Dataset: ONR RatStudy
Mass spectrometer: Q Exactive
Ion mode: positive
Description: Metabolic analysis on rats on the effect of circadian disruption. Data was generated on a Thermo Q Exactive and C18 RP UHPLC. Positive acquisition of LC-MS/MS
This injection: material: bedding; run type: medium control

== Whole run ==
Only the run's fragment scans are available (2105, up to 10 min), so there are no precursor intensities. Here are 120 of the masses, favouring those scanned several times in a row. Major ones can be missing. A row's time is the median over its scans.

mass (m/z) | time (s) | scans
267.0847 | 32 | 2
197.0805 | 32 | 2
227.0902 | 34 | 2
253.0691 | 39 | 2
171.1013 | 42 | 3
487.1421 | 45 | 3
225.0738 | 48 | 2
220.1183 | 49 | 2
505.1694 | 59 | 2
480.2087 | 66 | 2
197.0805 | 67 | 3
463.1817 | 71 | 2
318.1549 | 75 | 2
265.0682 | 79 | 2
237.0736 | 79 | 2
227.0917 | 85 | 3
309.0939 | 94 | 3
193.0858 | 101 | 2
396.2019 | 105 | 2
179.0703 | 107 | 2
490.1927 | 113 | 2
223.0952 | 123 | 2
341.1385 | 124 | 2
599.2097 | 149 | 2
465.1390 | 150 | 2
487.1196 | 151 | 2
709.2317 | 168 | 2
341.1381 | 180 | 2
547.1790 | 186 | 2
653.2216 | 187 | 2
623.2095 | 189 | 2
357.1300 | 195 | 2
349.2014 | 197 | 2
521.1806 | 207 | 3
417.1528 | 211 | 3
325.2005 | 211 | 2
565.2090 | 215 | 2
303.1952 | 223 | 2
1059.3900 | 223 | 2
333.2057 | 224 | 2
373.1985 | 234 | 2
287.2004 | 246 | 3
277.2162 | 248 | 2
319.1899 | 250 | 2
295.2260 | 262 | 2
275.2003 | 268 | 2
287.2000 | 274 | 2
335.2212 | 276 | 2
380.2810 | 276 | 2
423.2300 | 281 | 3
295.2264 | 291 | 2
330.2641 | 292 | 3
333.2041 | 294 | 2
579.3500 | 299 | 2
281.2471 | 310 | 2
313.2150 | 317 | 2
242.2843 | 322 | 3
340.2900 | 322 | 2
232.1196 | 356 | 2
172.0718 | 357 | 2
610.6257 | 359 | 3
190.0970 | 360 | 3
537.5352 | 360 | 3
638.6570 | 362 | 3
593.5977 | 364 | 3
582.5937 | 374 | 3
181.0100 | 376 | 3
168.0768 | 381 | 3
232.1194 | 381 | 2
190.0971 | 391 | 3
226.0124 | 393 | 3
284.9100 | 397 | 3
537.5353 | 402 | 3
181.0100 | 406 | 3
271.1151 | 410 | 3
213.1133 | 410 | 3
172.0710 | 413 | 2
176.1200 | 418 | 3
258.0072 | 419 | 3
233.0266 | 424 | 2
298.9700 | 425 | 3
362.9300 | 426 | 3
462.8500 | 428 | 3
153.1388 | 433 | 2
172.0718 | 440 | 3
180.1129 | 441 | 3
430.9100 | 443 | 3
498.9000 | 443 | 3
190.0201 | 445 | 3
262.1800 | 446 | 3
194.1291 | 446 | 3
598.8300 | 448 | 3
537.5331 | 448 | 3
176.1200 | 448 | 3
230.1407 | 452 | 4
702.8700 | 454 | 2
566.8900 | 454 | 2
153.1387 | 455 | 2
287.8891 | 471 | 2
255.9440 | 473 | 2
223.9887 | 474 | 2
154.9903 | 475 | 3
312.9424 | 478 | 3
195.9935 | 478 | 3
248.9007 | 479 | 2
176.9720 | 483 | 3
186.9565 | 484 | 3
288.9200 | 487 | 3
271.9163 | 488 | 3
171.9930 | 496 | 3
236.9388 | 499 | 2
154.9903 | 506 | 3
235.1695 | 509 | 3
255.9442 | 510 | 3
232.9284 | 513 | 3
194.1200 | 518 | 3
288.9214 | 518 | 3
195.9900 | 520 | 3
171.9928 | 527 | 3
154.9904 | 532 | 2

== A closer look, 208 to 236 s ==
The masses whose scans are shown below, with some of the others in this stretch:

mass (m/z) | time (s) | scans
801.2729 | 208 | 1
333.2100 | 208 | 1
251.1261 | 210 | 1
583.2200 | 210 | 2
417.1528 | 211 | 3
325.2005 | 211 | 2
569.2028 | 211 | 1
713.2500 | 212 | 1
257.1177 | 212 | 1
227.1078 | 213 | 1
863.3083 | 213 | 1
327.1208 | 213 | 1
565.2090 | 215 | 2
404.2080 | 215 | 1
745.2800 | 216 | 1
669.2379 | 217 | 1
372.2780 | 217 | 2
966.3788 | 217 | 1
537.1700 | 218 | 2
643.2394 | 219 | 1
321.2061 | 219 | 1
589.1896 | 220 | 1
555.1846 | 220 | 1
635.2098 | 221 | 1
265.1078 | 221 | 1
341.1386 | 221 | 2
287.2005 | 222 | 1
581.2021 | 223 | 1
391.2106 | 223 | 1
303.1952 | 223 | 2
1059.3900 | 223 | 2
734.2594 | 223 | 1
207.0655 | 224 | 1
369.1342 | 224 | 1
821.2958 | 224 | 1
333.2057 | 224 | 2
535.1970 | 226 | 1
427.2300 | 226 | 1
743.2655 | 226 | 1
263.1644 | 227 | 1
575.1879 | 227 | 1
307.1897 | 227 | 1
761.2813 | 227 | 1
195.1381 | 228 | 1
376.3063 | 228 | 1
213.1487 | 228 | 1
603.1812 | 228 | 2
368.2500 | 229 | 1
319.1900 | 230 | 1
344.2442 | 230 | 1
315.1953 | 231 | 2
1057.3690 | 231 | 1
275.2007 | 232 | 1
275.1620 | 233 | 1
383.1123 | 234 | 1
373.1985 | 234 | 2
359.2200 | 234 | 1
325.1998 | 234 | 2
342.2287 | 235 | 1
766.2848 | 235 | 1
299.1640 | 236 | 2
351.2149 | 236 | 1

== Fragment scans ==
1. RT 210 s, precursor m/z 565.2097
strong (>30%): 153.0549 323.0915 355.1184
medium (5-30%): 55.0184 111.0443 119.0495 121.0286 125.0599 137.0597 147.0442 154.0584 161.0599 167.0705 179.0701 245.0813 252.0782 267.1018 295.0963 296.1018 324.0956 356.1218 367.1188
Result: Tentative composition C31H33O10+. (p = 0.77).
Peaks:
55.0184 = C3H3O+
111.0443 = C6H7O2+
119.0495 = C8H7O+
121.0286 = C7H5O2+
125.0599 = C7H9O2+
137.0597 = C8H9O2+
147.0442 = C9H7O2+
153.0549 = C8H9O3+
161.0599 = C10H9O2+
167.0705 = C9H11O3+
179.0701 = C10H11O3+
245.0813 = C14H13O4+
267.1018 = C17H15O3+
295.0963 = C18H15O4+
323.0915 = C19H15O5+
355.1184 = C20H19O6+
367.1188 = C21H19O6+

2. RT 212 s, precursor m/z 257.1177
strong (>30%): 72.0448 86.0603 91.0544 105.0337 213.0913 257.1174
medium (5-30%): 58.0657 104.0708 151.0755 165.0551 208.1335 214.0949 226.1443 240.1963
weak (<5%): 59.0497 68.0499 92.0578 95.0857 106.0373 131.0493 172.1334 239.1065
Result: Likely formula C16H16O3 ([M+H]+, ion C16H17O3+).

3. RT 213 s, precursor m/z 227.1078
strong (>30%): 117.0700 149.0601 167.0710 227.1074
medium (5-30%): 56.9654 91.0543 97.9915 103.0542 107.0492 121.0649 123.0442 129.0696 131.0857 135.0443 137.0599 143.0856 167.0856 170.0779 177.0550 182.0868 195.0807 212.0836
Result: Tentative composition C15H15O2+. A better scan would help confirm this. (p = 0.88).
Peaks:
91.0543 = C7H7+
103.0542 = C8H7+
107.0492 = C7H7O+
117.0700 = C9H9+
121.0649 = C8H9O+
123.0442 = C7H7O2+
129.0696 = C10H9+ (loss of C5H6O2)
131.0857 = C10H11+ (loss of C5H4O2)
135.0443 = C8H7O2+ (loss of C7H8)
137.0599 = C8H9O2+ (loss of C7H6)
143.0856 = C11H11+ (loss of C4H4O2)
149.0601 = C9H9O2+ (loss of C6H6)
167.0856 = C13H11+ (loss of C2H4O2)
195.0807 = C14H11O+ (loss of CH4O)
212.0836 = C14H12O2+•
227.1074 = C15H15O2+ precursor

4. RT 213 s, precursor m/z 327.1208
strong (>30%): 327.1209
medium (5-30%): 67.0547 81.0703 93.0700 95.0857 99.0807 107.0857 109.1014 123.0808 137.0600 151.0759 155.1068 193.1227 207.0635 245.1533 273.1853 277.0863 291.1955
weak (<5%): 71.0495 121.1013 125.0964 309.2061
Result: The ion is C19H19O5+. (p = 0.99).
Peaks:
67.0547 = C5H7+
71.0495 = C4H7O+
81.0703 = C6H9+
93.0700 = C7H9+
95.0857 = C7H11+
99.0807 = C6H11O+
107.0857 = C8H11+
109.1014 = C8H13+
121.1013 = C9H13+
123.0808 = C8H11O+
125.0964 = C8H13O+
137.0600 = C8H9O2+
151.0759 = C9H11O2+
277.0863 = C18H13O3+
327.1209 = C19H19O5+ precursor

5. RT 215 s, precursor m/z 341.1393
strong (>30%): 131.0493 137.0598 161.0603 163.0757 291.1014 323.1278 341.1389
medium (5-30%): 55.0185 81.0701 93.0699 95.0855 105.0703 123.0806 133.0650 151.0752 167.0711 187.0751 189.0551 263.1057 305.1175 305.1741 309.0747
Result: The ion is C20H21O5+. (p = 1.00).
Peaks:
55.0185 = C3H3O+
81.0701 = C6H9+
93.0699 = C7H9+
95.0855 = C7H11+
105.0703 = C8H9+
123.0806 = C8H11O+
131.0493 = C9H7O+
133.0650 = C9H9O+
137.0598 = C8H9O2+
151.0752 = C9H11O2+
161.0603 = C10H9O2+
163.0757 = C10H11O2+
167.0711 = C9H11O3+
187.0751 = C12H11O2+
189.0551 = C11H9O3+
263.1057 = C18H15O2+ (loss of C2H6O3)
291.1014 = C19H15O3+
305.1175 = C20H17O3+ (loss of 2 H2O)
323.1278 = C20H19O4+ (loss of H2O)
341.1389 = C20H21O5+ precursor
Chance of each structure:
COc1cc(C=CCOCC=Cc2ccc3c(c2)OCO3)ccc1O as [M+H]+: 7%
COc1ccc(CC2COC(=O)C2Cc2ccc(O)c(OC)c2)cc1O as [M+H-H2O]+: 3%
other: 90%

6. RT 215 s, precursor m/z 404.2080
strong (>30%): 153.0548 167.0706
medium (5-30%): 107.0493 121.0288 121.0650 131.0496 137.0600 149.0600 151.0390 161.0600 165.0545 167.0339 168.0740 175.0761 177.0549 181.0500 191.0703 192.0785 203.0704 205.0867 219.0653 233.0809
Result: Tentative composition C22H30NO6+. (p = 0.68).
Peaks:
107.0493 = C7H7O+
121.0288 = C7H5O2+
121.0650 = C8H9O+
131.0496 = C9H7O+
137.0600 = C8H9O2+
149.0600 = C9H9O2+
151.0390 = C8H7O3+
153.0548 = C8H9O3+
161.0600 = C10H9O2+
165.0545 = C9H9O3+
167.0339 = C8H7O4+
167.0706 = C9H11O3+
175.0761 = C11H11O2+
177.0549 = C10H9O3+
181.0500 = C9H9O4+
191.0703 = C11H11O3+
203.0704 = C12H11O3+
205.0867 = C12H13O3+
219.0653 = C12H11O4+
233.0809 = C13H13O4+

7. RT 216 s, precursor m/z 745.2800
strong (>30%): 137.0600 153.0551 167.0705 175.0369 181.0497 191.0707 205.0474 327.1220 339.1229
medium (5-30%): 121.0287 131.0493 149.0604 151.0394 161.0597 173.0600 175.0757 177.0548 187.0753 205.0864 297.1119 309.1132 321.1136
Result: Formula candidates: C29H50N2O18P+, score 0.90; C39H46NaO13+, score 0.08. Assuming C29H50N2O18P+: assigned product ions: 339.1229 C20H19O5+, 309.1132 C19H17O4+, 205.0864 C12H13O3+, 205.0474 C4H14O7P+, 191.0707 C11H11O3+, 187.0753 C12H11O2+, 181.0497 C9H9O4+, 177.0548 C10H9O3+, 175.0757 C11H11O2+, 175.0369 C3H12O6P+, 173.0600 C11H9O2+, 167.0705 C9H11O3+, 161.0597 C10H9O2+, 153.0551 C8H9O3+, 151.0394 C8H7O3+, 149.0604 C9H9O2+, 137.0600 C8H9O2+, 131.0493 C9H7O+, 121.0287 C7H5O2+.

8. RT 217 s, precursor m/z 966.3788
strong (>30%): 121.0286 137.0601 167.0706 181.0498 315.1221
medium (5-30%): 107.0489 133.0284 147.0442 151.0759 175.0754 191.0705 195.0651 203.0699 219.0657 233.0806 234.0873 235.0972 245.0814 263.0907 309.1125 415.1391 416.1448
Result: Tentative composition C49H60NO19+. (p = 0.81).
Peaks:
107.0489 = C7H7O+
121.0286 = C7H5O2+
133.0284 = C8H5O2+
137.0601 = C8H9O2+
147.0442 = C9H7O2+
151.0759 = C9H11O2+
167.0706 = C9H11O3+
175.0754 = C11H11O2+
181.0498 = C9H9O4+
191.0705 = C11H11O3+
195.0651 = C10H11O4+
203.0699 = C12H11O3+
219.0657 = C12H11O4+
233.0806 = C13H13O4+
235.0972 = C13H15O4+
245.0814 = C14H13O4+
263.0907 = C14H15O5+
309.1125 = C19H17O4+
315.1221 = C18H19O5+
415.1391 = C22H23O8+
416.1448 = C32H18N+

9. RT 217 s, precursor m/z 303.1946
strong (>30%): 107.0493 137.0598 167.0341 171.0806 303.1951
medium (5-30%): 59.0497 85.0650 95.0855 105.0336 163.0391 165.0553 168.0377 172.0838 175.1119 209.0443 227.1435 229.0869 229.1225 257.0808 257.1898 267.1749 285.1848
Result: Likely formula C19H26O3 ([M+H]+, ion C19H27O3+). A better scan would help confirm this. (p = 0.73).
Peaks:
59.0497 = C3H7O+
85.0650 = C5H9O+
95.0855 = C7H11+
105.0336 = C7H5O+
107.0493 = C7H7O+
137.0598 = C8H9O2+
163.0391 = C9H7O3+
165.0553 = C9H9O3+
171.0806 = C12H11O+
175.1119 = C12H15O+
227.1435 = C16H19O+ (loss of C3H8O2)
229.1225 = C15H17O2+ (loss of C4H10O)
257.1898 = C18H25O+ (loss of CH2O2)
267.1749 = C19H23O+ (loss of 2 H2O)
285.1848 = C19H25O2+ (loss of H2O)
303.1951 = C19H27O3+ precursor

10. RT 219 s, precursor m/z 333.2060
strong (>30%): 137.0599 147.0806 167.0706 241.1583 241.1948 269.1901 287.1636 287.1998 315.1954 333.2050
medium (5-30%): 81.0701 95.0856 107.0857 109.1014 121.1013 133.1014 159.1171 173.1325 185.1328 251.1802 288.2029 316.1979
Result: The ion is C20H29O4+. (p = 1.00).
Peaks:
81.0701 = C6H9+
95.0856 = C7H11+
107.0857 = C8H11+
109.1014 = C8H13+
121.1013 = C9H13+
133.1014 = C10H13+
137.0599 = C8H9O2+
147.0806 = C10H11O+
159.1171 = C12H15+
167.0706 = C9H11O3+
173.1325 = C13H17+
185.1328 = C14H17+
241.1583 = C17H21O+ (loss of C3H8O3)
241.1948 = C18H25+ (loss of C2H4O4)
251.1802 = C19H23+
269.1901 = C19H25O+ (loss of CH2O2 + H2O)
287.1636 = C18H23O3+ (loss of C2H6O)
287.1998 = C19H27O2+ (loss of CH2O2)
315.1954 = C20H27O3+ (loss of H2O)
333.2050 = C20H29O4+ precursor

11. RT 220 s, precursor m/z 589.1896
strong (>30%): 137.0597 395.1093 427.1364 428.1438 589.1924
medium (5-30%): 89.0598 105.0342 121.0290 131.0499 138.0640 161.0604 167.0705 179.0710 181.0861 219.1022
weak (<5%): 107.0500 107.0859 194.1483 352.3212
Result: Tentative composition C27H34NaO13+. (p = 0.88).
Peaks:
89.0598 = C4H9O2+
105.0342 = C7H5O+
107.0500 = C7H7O+
107.0859 = C8H11+
121.0290 = C7H5O2+
131.0499 = C9H7O+
137.0597 = C8H9O2+
161.0604 = C10H9O2+
167.0705 = C9H11O3+
179.0710 = C10H11O3+
181.0861 = C10H13O3+
219.1022 = C13H15O3+
395.1093 = C20H20NaO7+
427.1364 = C21H24NaO8+
428.1438 = C21H25NaO8+•
589.1924 = C27H34NaO13+ precursor

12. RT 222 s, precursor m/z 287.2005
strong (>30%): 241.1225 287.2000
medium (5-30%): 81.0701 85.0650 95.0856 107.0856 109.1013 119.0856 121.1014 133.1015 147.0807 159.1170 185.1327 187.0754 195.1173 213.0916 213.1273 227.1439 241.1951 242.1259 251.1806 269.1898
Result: The ion is C19H27O2+. (p = 1.00).
Peaks:
81.0701 = C6H9+
85.0650 = C5H9O+
95.0856 = C7H11+
107.0856 = C8H11+
109.1013 = C8H13+
119.0856 = C9H11+
121.1014 = C9H13+
133.1015 = C10H13+
147.0807 = C10H11O+
159.1170 = C12H15+
185.1327 = C14H17+
187.0754 = C12H11O2+
213.1273 = C15H17O+ (loss of C4H10O)
227.1439 = C16H19O+ (loss of C3H8O)
241.1951 = C18H25+ (loss of CH2O2)
251.1806 = C19H23+ (loss of 2 H2O)
269.1898 = C19H25O+ (loss of H2O)
287.2000 = C19H27O2+ precursor

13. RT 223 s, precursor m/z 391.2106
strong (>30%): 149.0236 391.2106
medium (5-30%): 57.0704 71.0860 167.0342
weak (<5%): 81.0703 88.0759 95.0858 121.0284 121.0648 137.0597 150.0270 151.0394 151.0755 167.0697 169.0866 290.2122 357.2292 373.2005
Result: Tentative composition C20H32NaO6+. (p = 0.67).
Peaks:
57.0704 = C4H9+
71.0860 = C5H11+
95.0858 = C7H11+
121.0284 = C7H5O2+
121.0648 = C8H9O+
137.0597 = C8H9O2+
149.0236 = C8H5O3+
151.0394 = C8H7O3+
151.0755 = C9H11O2+
167.0342 = C8H7O4+
391.2106 = C20H32NaO6+ precursor

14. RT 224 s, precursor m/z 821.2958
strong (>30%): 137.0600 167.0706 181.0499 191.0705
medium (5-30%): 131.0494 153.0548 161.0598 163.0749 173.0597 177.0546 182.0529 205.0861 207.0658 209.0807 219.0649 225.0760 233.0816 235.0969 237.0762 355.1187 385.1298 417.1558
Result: Tentative composition C43H49O16+. (p = 0.78).
Peaks:
131.0494 = C9H7O+
137.0600 = C8H9O2+
153.0548 = C8H9O3+
161.0598 = C10H9O2+
163.0749 = C10H11O2+
167.0706 = C9H11O3+
173.0597 = C11H9O2+
177.0546 = C10H9O3+
181.0499 = C9H9O4+
191.0705 = C11H11O3+
205.0861 = C12H13O3+
207.0658 = C11H11O4+
209.0807 = C11H13O4+
219.0649 = C12H11O4+
225.0760 = C11H13O5+
233.0816 = C13H13O4+
235.0969 = C13H15O4+
237.0762 = C12H13O5+
355.1187 = C20H19O6+
385.1298 = C21H21O7+
417.1558 = C22H25O8+

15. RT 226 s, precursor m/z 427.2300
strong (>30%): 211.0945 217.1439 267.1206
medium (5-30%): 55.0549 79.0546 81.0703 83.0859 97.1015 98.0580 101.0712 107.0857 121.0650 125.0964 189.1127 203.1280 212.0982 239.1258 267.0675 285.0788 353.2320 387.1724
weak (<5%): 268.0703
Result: Low-mass fragments fit 107.0857 C8H11+, 101.0712 C4H9N2O+, 97.1015 C7H13+, 83.0859 C6H11+, 81.0703 C6H9+, 79.0546 C6H7+, 55.0549 C4H7+.

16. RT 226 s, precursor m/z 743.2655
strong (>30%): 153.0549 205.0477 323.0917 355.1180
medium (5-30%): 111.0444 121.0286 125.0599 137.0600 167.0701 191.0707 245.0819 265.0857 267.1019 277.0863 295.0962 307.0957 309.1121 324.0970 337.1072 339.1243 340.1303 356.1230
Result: Low-mass fragments fit 111.0444 C6H7O2+. Formula candidates: C39H44NaO13+, score 0.10.

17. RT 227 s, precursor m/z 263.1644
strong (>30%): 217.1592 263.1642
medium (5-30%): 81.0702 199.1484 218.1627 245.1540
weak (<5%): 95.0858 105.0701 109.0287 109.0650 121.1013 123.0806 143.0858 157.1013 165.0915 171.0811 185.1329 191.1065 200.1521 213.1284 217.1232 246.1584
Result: Likely formula C16H22O3 ([M+H]+, ion C16H23O3+). (p = 0.91).
Peaks:
81.0702 = C6H9+
95.0858 = C7H11+
105.0701 = C8H9+
109.0287 = C6H5O2+
109.0650 = C7H9O+
121.1013 = C9H13+
123.0806 = C8H11O+
143.0858 = C11H11+
157.1013 = C12H13+
165.0915 = C10H13O2+ (loss of C6H10O)
185.1329 = C14H17+ (loss of C2H6O3)
191.1065 = C12H15O2+ (loss of C4H8O)
199.1484 = C15H19+ (loss of CH2O2 + H2O)
213.1284 = C15H17O+
217.1232 = C14H17O2+ (loss of C2H6O)
217.1592 = C15H21O+ (loss of CH2O2)
245.1540 = C16H21O2+ (loss of H2O)
263.1642 = C16H23O3+ precursor

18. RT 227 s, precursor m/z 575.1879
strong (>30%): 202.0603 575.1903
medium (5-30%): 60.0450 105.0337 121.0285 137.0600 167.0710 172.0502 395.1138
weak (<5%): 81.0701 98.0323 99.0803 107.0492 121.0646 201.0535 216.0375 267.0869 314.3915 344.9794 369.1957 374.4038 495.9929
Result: Low-mass fragments fit 81.0701 C6H9+, 60.0450 C2H6NO+.

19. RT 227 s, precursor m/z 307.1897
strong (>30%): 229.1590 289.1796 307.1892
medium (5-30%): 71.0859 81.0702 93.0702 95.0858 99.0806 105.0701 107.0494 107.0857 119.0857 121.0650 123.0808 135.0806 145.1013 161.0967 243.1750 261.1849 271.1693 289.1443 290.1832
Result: Tentative composition C18H27O4+. (p = 0.63).
Peaks:
71.0859 = C5H11+
81.0702 = C6H9+
93.0702 = C7H9+
95.0858 = C7H11+
99.0806 = C6H11O+
105.0701 = C8H9+
107.0494 = C7H7O+
107.0857 = C8H11+
119.0857 = C9H11+
121.0650 = C8H9O+
123.0808 = C8H11O+
135.0806 = C9H11O+
145.1013 = C11H13+
161.0967 = C11H13O+
229.1590 = C16H21O+ (loss of C2H6O3)
243.1750 = C17H23O+ (loss of CH2O2 + H2O)
261.1849 = C17H25O2+ (loss of CH2O2)
271.1693 = C18H23O2+ (loss of 2 H2O)
289.1796 = C18H25O3+ (loss of H2O)
307.1892 = C18H27O4+ precursor

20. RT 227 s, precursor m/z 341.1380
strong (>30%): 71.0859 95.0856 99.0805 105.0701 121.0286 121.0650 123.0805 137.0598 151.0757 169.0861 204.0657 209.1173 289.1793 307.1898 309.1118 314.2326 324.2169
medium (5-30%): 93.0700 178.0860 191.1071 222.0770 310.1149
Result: Tentative composition C20H21O5+. (p = 0.61).
Peaks:
71.0859 = C5H11+
93.0700 = C7H9+
95.0856 = C7H11+
99.0805 = C6H11O+
105.0701 = C8H9+
121.0286 = C7H5O2+
121.0650 = C8H9O+
123.0805 = C8H11O+
137.0598 = C8H9O2+
151.0757 = C9H11O2+
169.0861 = C9H13O3+
191.1071 = C12H15O2+
209.1173 = C12H17O3+
309.1118 = C19H17O4+ (loss of CH4O)

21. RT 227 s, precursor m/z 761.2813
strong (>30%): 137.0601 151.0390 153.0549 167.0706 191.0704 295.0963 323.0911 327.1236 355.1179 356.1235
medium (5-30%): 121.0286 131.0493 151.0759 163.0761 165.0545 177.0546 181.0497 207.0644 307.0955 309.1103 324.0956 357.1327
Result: Likely formula C41H44O14 ([M+H]+, ion C41H45O14+). (p = 0.77).
Peaks:
121.0286 = C7H5O2+
131.0493 = C9H7O+
137.0601 = C8H9O2+
151.0390 = C8H7O3+
151.0759 = C9H11O2+
153.0549 = C8H9O3+
163.0761 = C10H11O2+
165.0545 = C9H9O3+
167.0706 = C9H11O3+
177.0546 = C10H9O3+
181.0497 = C9H9O4+
191.0704 = C11H11O3+
207.0644 = C11H11O4+
295.0963 = C18H15O4+
307.0955 = C19H15O4+
323.0911 = C19H15O5+
327.1236 = C19H19O5+
355.1179 = C20H19O6+
357.1327 = C20H21O6+

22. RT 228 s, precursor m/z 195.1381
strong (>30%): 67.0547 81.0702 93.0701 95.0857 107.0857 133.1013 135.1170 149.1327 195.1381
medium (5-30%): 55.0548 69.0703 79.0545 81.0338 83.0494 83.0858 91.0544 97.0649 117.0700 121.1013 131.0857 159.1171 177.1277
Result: The ion is C12H19O2+. (p = 1.00).
Peaks:
55.0548 = C4H7+
67.0547 = C5H7+
69.0703 = C5H9+
79.0545 = C6H7+
81.0338 = C5H5O+
81.0702 = C6H9+
83.0494 = C5H7O+
83.0858 = C6H11+
91.0544 = C7H7+
93.0701 = C7H9+
95.0857 = C7H11+
97.0649 = C6H9O+ (loss of C6H10O)
107.0857 = C8H11+ (loss of C4H8O2)
117.0700 = C9H9+
121.1013 = C9H13+ (loss of C3H6O2)
131.0857 = C10H11+
133.1013 = C10H13+ (loss of C2H6O2)
135.1170 = C10H15+ (loss of C2H4O2)
149.1327 = C11H17+ (loss of CH2O2)
159.1171 = C12H15+ (loss of 2 H2O)
177.1277 = C12H17O+ (loss of H2O)
195.1381 = C12H19O2+ precursor

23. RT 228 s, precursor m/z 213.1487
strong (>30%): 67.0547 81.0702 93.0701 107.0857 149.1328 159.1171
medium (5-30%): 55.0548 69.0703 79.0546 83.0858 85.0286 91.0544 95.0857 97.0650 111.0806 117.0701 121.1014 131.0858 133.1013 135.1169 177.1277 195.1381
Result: The ion is C12H21O3+. (p = 1.00).
Peaks:
55.0548 = C4H7+
67.0547 = C5H7+
69.0703 = C5H9+
79.0546 = C6H7+
81.0702 = C6H9+
83.0858 = C6H11+
85.0286 = C4H5O2+
91.0544 = C7H7+
93.0701 = C7H9+
95.0857 = C7H11+
97.0650 = C6H9O+
107.0857 = C8H11+
111.0806 = C7H11O+
117.0701 = C9H9+
121.1014 = C9H13+ (loss of C3H8O3)
131.0858 = C10H11+
133.1013 = C10H13+
135.1169 = C10H15+ (loss of C2H6O3)
149.1328 = C11H17+ (loss of CH2O2 + H2O)
159.1171 = C12H15+ (loss of 3 H2O)
177.1277 = C12H17O+ (loss of 2 H2O)
195.1381 = C12H19O2+ (loss of H2O)

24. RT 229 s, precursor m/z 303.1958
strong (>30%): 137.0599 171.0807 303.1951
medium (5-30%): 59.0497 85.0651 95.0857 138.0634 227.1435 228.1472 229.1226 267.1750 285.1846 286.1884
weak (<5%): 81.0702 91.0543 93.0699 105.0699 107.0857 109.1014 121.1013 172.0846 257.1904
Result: The ion is C19H27O3+. (p = 1.00).
Peaks:
59.0497 = C3H7O+
81.0702 = C6H9+
85.0651 = C5H9O+
93.0699 = C7H9+
95.0857 = C7H11+
105.0699 = C8H9+
107.0857 = C8H11+
121.1013 = C9H13+
137.0599 = C8H9O2+
171.0807 = C12H11O+
227.1435 = C16H19O+ (loss of C3H8O2)
229.1226 = C15H17O2+ (loss of C4H10O)
257.1904 = C18H25O+ (loss of CH2O2)
267.1750 = C19H23O+ (loss of 2 H2O)
285.1846 = C19H25O2+ (loss of H2O)
303.1951 = C19H27O3+ precursor

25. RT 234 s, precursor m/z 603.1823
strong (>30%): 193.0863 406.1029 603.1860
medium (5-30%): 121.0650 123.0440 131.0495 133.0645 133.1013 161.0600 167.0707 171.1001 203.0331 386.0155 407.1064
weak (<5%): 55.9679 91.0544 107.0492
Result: Likely formula C31H32O11 ([M+Na]+, ion C31H32NaO11+). (p = 0.86). Likely class: 2-arylbenzofuran flavonoids. A better scan would help confirm this.
Peaks:
91.0544 = C7H7+
107.0492 = C7H7O+
121.0650 = C8H9O+
123.0440 = C7H7O2+
131.0495 = C9H7O+
133.0645 = C9H9O+
133.1013 = C10H13+
161.0600 = C10H9O2+
167.0707 = C9H11O3+
171.1001 = C7H16NaO3+
193.0863 = C11H13O3+
203.0331 = C11H7O4+
603.1860 = C31H32NaO11+ precursor
Chance of each structure for C31H32O11 [M+Na]+:
COc1cc(C(=O)C(CO)Oc2c(OC)cc(C3Oc4c(OC)cc(C=CC=O)cc4C3CO)cc2OC)ccc1O (in silico): 13%
other: 87%

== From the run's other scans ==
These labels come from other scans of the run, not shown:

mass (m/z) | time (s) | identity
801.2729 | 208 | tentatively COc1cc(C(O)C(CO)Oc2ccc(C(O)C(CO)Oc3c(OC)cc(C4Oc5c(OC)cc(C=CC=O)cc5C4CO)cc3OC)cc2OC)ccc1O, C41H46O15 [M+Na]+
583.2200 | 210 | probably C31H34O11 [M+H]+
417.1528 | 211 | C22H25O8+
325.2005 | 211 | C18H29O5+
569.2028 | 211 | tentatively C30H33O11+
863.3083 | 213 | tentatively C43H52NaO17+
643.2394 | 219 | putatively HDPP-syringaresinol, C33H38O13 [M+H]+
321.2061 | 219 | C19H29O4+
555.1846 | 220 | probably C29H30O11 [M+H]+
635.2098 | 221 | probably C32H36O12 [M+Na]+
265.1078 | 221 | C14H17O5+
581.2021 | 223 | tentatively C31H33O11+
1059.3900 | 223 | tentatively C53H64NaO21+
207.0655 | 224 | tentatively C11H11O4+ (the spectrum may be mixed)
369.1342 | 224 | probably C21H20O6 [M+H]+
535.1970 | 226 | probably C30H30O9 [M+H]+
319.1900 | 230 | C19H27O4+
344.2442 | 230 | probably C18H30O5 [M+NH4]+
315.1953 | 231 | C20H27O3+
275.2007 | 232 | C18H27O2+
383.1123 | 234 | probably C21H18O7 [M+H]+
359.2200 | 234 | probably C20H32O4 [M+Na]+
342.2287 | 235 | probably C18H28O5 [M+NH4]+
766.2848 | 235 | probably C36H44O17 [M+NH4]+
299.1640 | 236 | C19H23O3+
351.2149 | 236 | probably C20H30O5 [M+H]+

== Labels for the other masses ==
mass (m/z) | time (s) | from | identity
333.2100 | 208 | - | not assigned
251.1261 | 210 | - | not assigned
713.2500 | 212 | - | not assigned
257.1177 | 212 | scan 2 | probably C16H16O3 [M+H]+
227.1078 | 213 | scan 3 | tentatively C15H15O2+
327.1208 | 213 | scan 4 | C19H19O5+
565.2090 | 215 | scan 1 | tentatively C31H33O10+
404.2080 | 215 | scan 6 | tentatively C22H30NO6+
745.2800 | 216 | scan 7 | not assigned
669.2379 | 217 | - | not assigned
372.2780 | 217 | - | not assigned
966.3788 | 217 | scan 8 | tentatively C49H60NO19+
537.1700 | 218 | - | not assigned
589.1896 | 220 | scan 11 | tentatively C27H34NaO13+
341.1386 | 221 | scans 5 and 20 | C20H21O5+
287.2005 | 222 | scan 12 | C19H27O2+
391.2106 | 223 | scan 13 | tentatively C20H32NaO6+
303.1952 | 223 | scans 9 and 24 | probably C19H26O3 [M+H]+
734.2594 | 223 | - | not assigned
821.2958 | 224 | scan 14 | tentatively C43H49O16+
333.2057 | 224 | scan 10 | C20H29O4+
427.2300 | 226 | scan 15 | not assigned
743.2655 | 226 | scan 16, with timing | probably [M+H-H2O]+ of the molecule that gives 761.2813 (C41H44O14)
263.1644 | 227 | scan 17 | probably C16H22O3 [M+H]+
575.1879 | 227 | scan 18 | not assigned
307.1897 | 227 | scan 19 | tentatively C18H27O4+
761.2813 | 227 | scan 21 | probably C41H44O14 [M+H]+
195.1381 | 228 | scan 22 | C12H19O2+
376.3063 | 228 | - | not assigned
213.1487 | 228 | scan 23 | C12H21O3+
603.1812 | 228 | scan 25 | probably C31H32O11 [M+Na]+
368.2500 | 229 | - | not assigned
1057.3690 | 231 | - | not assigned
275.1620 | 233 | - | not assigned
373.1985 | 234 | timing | probably [M+Na]+ of the molecule that gives 351.2149 (C20H30O5)
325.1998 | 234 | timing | probably [M+H]+ of the molecule that gives 342.2287 (C18H28O5)

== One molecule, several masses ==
- At 227 s, 2 masses probably come from one molecule, C41H44O14: 761.2813 [M+H]+ and 743.2655 [M+H-H2O]+.
- At 235 s, 2 masses probably come from one molecule, C18H28O5: 342.2287 [M+NH4]+ and 325.1998 [M+H]+.
- At 236 s, 2 masses probably come from one molecule, C20H30O5: 351.2149 [M+H]+ and 373.1985 [M+Na]+.